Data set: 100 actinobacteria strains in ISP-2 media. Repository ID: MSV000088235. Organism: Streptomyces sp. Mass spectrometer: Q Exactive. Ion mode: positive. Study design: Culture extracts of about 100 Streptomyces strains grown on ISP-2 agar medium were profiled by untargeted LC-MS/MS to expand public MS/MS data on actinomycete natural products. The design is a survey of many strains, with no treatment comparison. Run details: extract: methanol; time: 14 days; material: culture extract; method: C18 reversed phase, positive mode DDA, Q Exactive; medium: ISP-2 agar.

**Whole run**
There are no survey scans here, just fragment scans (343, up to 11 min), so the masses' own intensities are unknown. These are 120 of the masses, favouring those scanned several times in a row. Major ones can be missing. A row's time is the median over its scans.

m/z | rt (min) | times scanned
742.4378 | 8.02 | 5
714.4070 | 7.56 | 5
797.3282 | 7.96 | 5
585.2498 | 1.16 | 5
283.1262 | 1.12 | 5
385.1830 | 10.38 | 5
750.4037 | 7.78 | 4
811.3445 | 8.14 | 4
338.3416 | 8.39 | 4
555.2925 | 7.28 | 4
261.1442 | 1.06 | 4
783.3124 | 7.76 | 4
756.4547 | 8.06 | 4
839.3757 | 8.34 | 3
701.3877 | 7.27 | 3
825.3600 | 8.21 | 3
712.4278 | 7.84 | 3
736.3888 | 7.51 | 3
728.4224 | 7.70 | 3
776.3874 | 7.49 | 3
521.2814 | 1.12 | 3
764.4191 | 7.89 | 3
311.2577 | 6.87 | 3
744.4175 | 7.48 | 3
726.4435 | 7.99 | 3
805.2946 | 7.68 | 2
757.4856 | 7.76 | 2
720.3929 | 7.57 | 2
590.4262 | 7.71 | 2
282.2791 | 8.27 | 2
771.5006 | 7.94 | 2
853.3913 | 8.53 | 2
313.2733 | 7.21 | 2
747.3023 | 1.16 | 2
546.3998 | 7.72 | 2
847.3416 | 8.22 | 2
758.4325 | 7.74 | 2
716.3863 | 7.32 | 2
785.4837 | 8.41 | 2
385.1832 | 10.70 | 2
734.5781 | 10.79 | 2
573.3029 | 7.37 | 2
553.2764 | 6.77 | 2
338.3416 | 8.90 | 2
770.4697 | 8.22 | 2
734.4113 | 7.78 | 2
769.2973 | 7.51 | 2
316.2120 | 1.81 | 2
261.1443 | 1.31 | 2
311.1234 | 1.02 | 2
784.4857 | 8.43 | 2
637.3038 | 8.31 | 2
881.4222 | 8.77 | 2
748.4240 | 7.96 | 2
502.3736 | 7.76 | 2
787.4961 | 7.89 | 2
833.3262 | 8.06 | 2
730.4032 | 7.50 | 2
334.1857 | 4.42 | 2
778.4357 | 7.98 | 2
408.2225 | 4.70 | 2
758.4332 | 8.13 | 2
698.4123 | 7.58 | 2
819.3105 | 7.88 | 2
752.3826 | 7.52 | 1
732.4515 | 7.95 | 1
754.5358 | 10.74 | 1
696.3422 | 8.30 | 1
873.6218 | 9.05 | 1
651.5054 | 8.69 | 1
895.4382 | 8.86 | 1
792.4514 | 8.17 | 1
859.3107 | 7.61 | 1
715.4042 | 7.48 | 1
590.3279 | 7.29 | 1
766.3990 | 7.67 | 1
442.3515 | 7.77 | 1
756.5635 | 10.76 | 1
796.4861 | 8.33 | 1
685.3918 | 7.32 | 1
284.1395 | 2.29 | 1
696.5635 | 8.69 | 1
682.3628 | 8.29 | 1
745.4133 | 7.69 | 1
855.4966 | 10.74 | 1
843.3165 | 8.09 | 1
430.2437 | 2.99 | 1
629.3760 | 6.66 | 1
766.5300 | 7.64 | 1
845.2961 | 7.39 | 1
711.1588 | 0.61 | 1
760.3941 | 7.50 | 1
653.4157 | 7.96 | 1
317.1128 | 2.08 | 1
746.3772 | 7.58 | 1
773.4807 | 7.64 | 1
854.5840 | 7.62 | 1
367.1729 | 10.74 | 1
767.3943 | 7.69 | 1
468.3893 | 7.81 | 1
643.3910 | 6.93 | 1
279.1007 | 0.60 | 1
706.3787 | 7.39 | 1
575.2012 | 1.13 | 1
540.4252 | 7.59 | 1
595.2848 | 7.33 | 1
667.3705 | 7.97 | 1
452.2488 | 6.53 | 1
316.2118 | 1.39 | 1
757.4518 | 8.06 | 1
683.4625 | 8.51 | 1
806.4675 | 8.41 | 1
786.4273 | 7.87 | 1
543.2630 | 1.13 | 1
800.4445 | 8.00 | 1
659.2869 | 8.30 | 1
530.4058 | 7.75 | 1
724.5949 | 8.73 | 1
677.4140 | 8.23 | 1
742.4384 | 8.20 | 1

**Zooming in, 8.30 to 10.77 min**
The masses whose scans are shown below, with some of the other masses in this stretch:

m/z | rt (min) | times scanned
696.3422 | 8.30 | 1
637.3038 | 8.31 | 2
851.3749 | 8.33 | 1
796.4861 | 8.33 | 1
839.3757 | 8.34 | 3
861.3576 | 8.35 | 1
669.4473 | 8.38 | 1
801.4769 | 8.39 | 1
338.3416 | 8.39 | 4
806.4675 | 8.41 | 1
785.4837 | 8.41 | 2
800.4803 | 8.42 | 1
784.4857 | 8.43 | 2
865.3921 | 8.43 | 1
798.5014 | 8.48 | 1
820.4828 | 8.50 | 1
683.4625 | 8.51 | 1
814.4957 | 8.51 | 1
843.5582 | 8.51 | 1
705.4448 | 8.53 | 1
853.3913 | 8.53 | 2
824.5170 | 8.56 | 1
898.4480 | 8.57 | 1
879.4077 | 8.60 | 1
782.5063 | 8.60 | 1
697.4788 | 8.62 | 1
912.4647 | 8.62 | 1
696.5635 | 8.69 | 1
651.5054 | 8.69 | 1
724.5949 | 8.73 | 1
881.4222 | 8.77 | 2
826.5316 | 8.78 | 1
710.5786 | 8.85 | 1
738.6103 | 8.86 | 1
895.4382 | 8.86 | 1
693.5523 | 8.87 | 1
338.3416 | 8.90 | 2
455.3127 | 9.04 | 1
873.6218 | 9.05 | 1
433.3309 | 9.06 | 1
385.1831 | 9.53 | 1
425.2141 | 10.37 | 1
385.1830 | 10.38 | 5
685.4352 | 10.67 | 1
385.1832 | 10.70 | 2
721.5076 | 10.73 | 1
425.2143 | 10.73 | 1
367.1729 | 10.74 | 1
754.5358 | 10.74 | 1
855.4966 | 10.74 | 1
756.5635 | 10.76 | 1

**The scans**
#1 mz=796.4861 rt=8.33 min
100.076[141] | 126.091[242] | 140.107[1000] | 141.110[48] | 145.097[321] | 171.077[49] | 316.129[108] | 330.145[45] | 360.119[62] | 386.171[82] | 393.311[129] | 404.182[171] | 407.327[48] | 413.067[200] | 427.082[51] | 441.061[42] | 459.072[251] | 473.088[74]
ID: Tentative composition C43H66N5O9+. A better scan would help confirm this.
Assigned peaks:
  100.076 C5H10NO+
  126.091 C7H12NO+
  140.107 C8H14NO+
  145.097 C6H13N2O2+
  171.077 C7H11N2O3+
  316.129 C16H18N3O4+
  330.145 C17H20N3O4+
  360.119 C17H18N3O6+
  386.171 C20H24N3O5+
  393.311 C23H41N2O3+
  404.182 C20H26N3O6+
  407.327 C24H43N2O3+

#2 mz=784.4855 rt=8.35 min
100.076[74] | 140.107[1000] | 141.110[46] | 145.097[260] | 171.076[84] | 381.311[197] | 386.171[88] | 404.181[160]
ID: Tentative composition C42H66N5O9+. Likely class: Carboxylic acids and derivatives. A better scan would help confirm this.
Assigned peaks:
  100.076 C5H10NO+
  140.107 C8H14NO+
  145.097 C6H13N2O2+
  171.076 C7H11N2O3+
  381.311 C22H41N2O3+
  386.171 C20H24N3O5+
  404.181 C20H26N3O6+

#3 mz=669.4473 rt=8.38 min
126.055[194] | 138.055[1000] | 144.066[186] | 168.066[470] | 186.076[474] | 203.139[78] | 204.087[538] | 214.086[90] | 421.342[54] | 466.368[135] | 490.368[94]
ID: Tentative composition C39H61N2O7+.
Assigned peaks:
  126.055 C6H8NO2+
  138.055 C7H8NO2+
  144.066 C6H10NO3+
  168.066 C8H10NO3+
  186.076 C8H12NO4+
  203.139 C9H19N2O3+
  204.087 C8H14NO5+
  214.086 C13H12NO2+
  421.342 C25H45N2O3+
  466.368 C31H48NO2+
  490.368 C33H48NO2+

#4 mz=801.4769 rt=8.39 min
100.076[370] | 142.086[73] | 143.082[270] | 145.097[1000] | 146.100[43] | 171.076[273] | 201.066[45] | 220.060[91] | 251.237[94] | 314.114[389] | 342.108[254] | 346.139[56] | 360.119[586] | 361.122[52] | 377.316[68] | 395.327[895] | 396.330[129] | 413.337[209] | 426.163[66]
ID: Fragments with one fitting formula: 171.076 C7H11N2O3+, 145.097 C6H13N2O2+, 143.082 C6H11N2O2+, 100.076 C5H10NO+. No formula scored well. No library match.

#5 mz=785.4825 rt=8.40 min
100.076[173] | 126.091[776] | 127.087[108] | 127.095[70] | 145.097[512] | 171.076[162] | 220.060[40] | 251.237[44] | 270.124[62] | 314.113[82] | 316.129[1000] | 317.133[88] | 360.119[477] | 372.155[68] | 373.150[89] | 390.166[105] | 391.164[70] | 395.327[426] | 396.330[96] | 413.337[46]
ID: Fragments with one fitting formula: 171.076 C7H11N2O3+, 145.097 C6H13N2O2+, 127.087 C6H11N2O+, 126.091 C7H12NO+. No formula scored well. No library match.

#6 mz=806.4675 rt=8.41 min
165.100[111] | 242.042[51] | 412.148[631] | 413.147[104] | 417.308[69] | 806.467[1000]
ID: Tentative composition C42H65N5NaO9+. Likely class: Carboxylic acids and derivatives. This ion alone may not settle the call.
Assigned peaks:
  165.100 C7H14N2NaO+
  806.467 C42H65N5NaO9+ precursor

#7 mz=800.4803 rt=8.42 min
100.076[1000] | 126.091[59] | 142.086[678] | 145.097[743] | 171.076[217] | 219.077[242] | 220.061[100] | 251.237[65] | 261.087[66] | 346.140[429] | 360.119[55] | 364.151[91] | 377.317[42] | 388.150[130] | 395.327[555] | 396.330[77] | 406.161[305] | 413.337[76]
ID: Tentative composition C42H66N5O10+.
Assigned peaks:
  100.076 C5H10NO+
  126.091 C7H12NO+
  142.086 C7H12NO2+
  145.097 C6H13N2O2+
  171.076 C7H11N2O3+
  219.077 C11H11N2O3+
  251.237 C17H31O+
  261.087 C13H13N2O4+
  346.140 C17H20N3O5+
  360.119 C17H18N3O6+
  364.151 C17H22N3O6+
  377.317 C23H41N2O2+
  388.150 C19H22N3O6+
  395.327 C23H43N2O3+
  413.337 C23H45N2O4+

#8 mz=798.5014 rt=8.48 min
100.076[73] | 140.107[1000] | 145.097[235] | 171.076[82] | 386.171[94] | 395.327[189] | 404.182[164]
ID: Tentative composition C43H68N5O9+. A better scan would help confirm this.
Assigned peaks:
  100.076 C5H10NO+
  140.107 C8H14NO+
  145.097 C6H13N2O2+
  171.076 C7H11N2O3+
  386.171 C20H24N3O5+
  395.327 C23H43N2O3+
  404.182 C20H26N3O6+

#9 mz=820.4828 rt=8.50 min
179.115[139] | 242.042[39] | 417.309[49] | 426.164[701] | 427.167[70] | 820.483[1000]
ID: C43H67N5NaO9+; most likely C43H67N5O9 as [M+Na]+. No structure assigned. This ion alone may not settle the call.
Assigned peaks:
  179.115 C8H16N2NaO+
  242.042 C11H9NNaO4+
  820.483 C43H67N5NaO9+ precursor

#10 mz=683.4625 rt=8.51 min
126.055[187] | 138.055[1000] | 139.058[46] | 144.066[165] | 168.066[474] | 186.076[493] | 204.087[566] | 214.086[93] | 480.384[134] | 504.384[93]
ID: Composition C36H69NaO8P+; not identified further. This ion alone may not settle the call. Some main peaks are unassigned, so the spectrum may be mixed.

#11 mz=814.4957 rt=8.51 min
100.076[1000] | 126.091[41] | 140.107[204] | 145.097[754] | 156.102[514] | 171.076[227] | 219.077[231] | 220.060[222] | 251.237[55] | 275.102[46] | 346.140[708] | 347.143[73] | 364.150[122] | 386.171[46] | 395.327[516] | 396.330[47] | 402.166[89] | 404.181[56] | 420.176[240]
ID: Tentative composition C43H68N5O10+.
Assigned peaks:
  100.076 C5H10NO+
  126.091 C7H12NO+
  140.107 C8H14NO+
  145.097 C6H13N2O2+
  156.102 C8H14NO2+
  171.076 C7H11N2O3+
  219.077 C11H11N2O3+
  220.060 C11H10NO4+
  251.237 C17H31O+
  275.102 C14H15N2O4+
  346.140 C17H20N3O5+
  364.150 C17H22N3O6+
  386.171 C20H24N3O5+
  395.327 C23H43N2O3+
  402.166 C20H24N3O6+
  404.181 C20H26N3O6+
Structure candidates for C43H67N5O10 [M+H]+, most likely first:
  Nocardimicin F, CCCCCCCCCCCCCCCC(OC(=O)C(CCCCN(O)C(C)=O)NC(=O)c1coc(-c2ccccc2O)n1)C(C)C(=O)NC1CCCCN(O)C1=O (0.32)
  CCCCCCCCC=CCCCCCC(=O)N(O)CCCCC(NC(=O)C1(C)COC(c2ccccc2O)=N1)C(=O)OC(C)CC(=O)NC1CCCCN(O)C1=O (0.05)
  other (0.63)

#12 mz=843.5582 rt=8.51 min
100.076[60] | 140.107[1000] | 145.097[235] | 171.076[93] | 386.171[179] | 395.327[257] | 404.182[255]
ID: Fragments with one fitting formula: 171.076 C7H11N2O3+, 145.097 C6H13N2O2+. No formula scored well. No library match.

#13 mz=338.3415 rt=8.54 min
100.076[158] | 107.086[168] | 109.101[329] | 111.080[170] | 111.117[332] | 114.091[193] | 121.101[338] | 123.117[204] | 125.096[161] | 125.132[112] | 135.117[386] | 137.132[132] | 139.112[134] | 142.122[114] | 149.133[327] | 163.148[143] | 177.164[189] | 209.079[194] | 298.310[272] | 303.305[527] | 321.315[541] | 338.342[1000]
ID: Tentative: FA 22:1 amide (C22H43NO, [M+H]+). The chain is known only by its carbons and double bonds. (fatty acid amide).
Assigned peaks:
  109.101 C8H13+
  111.117 C8H15+
  114.091 C6H12NO+
  121.101 C9H13+
  123.117 C9H15+
  125.132 C9H17+
  135.117 C10H15+
  137.132 C10H17+
  139.112 C9H15O+
  142.122 C8H16NO+
  149.133 C11H17+
  163.148 C12H19+
  177.164 C13H21+
  303.305 C22H39+ (H2O + NH3 lost)
  321.315 C22H41O+ (NH3 lost)
  338.342 C22H44NO+ precursor

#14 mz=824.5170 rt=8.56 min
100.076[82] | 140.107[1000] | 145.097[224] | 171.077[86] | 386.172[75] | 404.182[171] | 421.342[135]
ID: Tentative composition C45H70N5O9+.
Assigned peaks:
  100.076 C5H10NO+
  140.107 C8H14NO+
  145.097 C6H13N2O2+
  171.077 C7H11N2O3+
  386.172 C20H24N3O5+
  404.182 C20H26N3O6+
  421.342 C25H45N2O3+

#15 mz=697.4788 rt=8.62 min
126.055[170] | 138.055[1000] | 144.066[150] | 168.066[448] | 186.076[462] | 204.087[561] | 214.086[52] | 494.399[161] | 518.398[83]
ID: Tentative composition C37H71NaO8P+. This ion alone may not settle the call. Some main peaks are unassigned, so the spectrum may be mixed.

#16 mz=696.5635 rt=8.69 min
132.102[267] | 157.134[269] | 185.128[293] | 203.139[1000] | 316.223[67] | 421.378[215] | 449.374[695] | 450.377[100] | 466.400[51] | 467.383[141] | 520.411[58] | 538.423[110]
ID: Fragments with one fitting formula: 157.134 C8H17N2O+, 132.102 C6H14NO2+. No formula scored well. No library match.

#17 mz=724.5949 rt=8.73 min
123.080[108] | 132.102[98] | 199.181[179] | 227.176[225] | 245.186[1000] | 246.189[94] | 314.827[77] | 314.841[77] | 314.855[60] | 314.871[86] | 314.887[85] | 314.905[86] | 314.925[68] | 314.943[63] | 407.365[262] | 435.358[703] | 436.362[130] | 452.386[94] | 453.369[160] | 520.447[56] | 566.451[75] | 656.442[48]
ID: Fragments with one fitting formula: 132.102 C6H14NO2+, 123.080 C8H11O+. No formula scored well. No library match.

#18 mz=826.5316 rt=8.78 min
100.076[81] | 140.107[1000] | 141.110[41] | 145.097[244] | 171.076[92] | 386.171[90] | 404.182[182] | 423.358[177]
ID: Fragments with one fitting formula: 171.076 C7H11N2O3+, 145.097 C6H13N2O2+. No formula scored well. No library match.

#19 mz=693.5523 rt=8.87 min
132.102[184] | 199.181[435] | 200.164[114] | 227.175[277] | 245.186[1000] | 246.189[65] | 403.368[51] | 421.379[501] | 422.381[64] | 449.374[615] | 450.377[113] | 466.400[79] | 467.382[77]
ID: Fragments with one fitting formula: 132.102 C6H14NO2+. Candidate ion formulas, none certain: C39H73N4O6+ 0.09. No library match.

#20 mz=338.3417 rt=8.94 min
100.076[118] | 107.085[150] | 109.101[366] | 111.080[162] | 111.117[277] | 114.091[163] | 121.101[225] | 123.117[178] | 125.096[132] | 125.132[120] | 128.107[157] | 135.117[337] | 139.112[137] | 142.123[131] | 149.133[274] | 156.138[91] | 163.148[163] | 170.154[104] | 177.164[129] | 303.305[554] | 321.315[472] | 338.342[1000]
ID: Lipid FA 22:1 amide (C22H43NO, [M+H]+), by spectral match. Belongs to fatty acid amide.
Assigned peaks:
  109.101 C8H13+
  111.117 C8H15+
  114.091 C6H12NO+
  121.101 C9H13+
  123.117 C9H15+
  125.132 C9H17+
  128.107 C7H14NO+
  135.117 C10H15+
  139.112 C9H15O+
  142.123 C8H16NO+
  149.133 C11H17+
  156.138 C9H18NO+
  163.148 C12H19+
  170.154 C10H20NO+
  177.164 C13H21+
  303.305 C22H39+ (H2O + NH3 lost)
  321.315 C22H41O+ (NH3 lost)
  338.342 C22H44NO+ precursor

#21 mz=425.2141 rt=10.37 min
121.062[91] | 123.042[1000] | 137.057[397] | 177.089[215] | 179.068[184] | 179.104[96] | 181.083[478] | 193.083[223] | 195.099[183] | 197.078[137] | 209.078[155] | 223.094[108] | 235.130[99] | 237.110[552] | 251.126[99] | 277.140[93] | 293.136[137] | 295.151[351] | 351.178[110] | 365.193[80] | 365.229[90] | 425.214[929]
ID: C20H34NaO8+; most likely C20H34O8 as [M+Na]+. No structure assigned.
Assigned peaks:
  121.062 C6H10NaO+
  123.042 C5H8NaO2+
  137.057 C6H10NaO2+
  177.089 C9H14NaO2+
  179.068 C8H12NaO3+
  179.104 C9H16NaO2+
  181.083 C8H14NaO3+
  193.083 C9H14NaO3+
  195.099 C9H16NaO3+
  197.078 C8H14NaO4+
  209.078 C9H14NaO4+
  223.094 C10H16NaO4+
  235.130 C12H20NaO3+
  237.110 C11H18NaO4+
  251.126 C12H20NaO4+
  277.140 C14H22NaO4+
  293.136 C14H22NaO5+
  295.151 C14H24NaO5+
  351.178 C17H28NaO6+ (C3H6O2 lost)
  365.193 C18H30NaO6+ (C2H4O2 lost)
  425.214 C20H34NaO8+ precursor

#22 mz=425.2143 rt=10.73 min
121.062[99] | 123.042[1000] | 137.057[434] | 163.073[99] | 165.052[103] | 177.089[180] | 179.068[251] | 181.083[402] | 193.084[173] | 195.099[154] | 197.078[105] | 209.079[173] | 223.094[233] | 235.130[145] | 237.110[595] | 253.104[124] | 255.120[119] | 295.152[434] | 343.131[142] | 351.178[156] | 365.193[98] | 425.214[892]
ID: C20H34NaO8+; most likely C20H34O8 as [M+Na]+. No structure assigned.
Assigned peaks:
  121.062 C6H10NaO+
  123.042 C5H8NaO2+
  137.057 C6H10NaO2+
  163.073 C8H12NaO2+
  165.052 C7H10NaO3+
  177.089 C9H14NaO2+
  179.068 C8H12NaO3+
  181.083 C8H14NaO3+
  193.084 C9H14NaO3+
  195.099 C9H16NaO3+
  197.078 C8H14NaO4+
  209.079 C9H14NaO4+
  223.094 C10H16NaO4+
  235.130 C12H20NaO3+
  237.110 C11H18NaO4+
  253.104 C11H18NaO5+
  255.120 C11H20NaO5+
  295.152 C14H24NaO5+
  351.178 C17H28NaO6+ (C3H6O2 lost)
  365.193 C18H30NaO6+ (C2H4O2 lost)
  425.214 C20H34NaO8+ precursor

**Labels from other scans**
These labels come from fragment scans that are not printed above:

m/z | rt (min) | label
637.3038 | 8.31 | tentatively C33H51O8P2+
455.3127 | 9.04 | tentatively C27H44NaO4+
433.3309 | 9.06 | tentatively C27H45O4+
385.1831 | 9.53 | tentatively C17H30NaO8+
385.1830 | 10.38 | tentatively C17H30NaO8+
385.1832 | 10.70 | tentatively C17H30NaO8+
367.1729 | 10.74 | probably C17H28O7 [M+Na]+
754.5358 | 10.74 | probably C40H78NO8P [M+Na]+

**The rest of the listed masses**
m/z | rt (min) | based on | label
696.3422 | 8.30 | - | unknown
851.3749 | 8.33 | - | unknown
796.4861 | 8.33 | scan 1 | tentatively C43H66N5O9+
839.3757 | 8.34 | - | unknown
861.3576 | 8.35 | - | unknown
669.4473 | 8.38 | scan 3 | tentatively C39H61N2O7+
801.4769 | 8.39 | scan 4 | unknown
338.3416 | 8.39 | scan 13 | tentatively FA 22:1 amide or an isomer, C22H43NO [M+H]+, usually a lab contaminant
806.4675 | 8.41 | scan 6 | tentatively C42H65N5NaO9+
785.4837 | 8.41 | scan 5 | unknown
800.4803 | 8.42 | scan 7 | tentatively C42H66N5O10+
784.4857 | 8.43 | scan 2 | tentatively C42H66N5O9+
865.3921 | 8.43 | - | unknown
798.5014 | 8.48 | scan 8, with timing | probably [M+H]+ of the molecule that gives 820.4828 (C43H67N5O9)
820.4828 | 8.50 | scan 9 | probably C43H67N5O9 [M+Na]+
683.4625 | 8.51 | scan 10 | probably C36H69NaO8P+ (the spectrum may be mixed)
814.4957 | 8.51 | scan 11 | tentatively C43H68N5O10+
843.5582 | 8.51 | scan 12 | unknown
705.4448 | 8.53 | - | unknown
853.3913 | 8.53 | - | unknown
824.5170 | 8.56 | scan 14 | tentatively C45H70N5O9+
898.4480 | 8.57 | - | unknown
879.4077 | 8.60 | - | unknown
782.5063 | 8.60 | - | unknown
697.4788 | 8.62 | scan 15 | tentatively C37H71NaO8P+ (the spectrum may be mixed)
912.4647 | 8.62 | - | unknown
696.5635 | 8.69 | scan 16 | unknown
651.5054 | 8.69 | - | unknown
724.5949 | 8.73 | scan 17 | unknown
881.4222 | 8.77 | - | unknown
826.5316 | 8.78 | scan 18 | unknown
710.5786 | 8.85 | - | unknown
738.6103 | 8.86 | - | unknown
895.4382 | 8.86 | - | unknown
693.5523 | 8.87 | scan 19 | unknown
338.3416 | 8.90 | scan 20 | putatively FA 22:1 amide, C22H43NO [M+H]+, usually a lab contaminant
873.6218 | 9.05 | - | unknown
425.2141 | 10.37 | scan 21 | probably C20H34O8 [M+Na]+
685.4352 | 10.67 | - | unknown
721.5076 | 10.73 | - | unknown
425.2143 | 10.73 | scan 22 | probably C20H34O8 [M+Na]+
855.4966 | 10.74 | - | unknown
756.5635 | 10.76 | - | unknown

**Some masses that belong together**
- At 8.50 min, 2 masses probably come from one molecule, C43H67N5O9: 820.4828 [M+Na]+ and 798.5014 [M+H]+.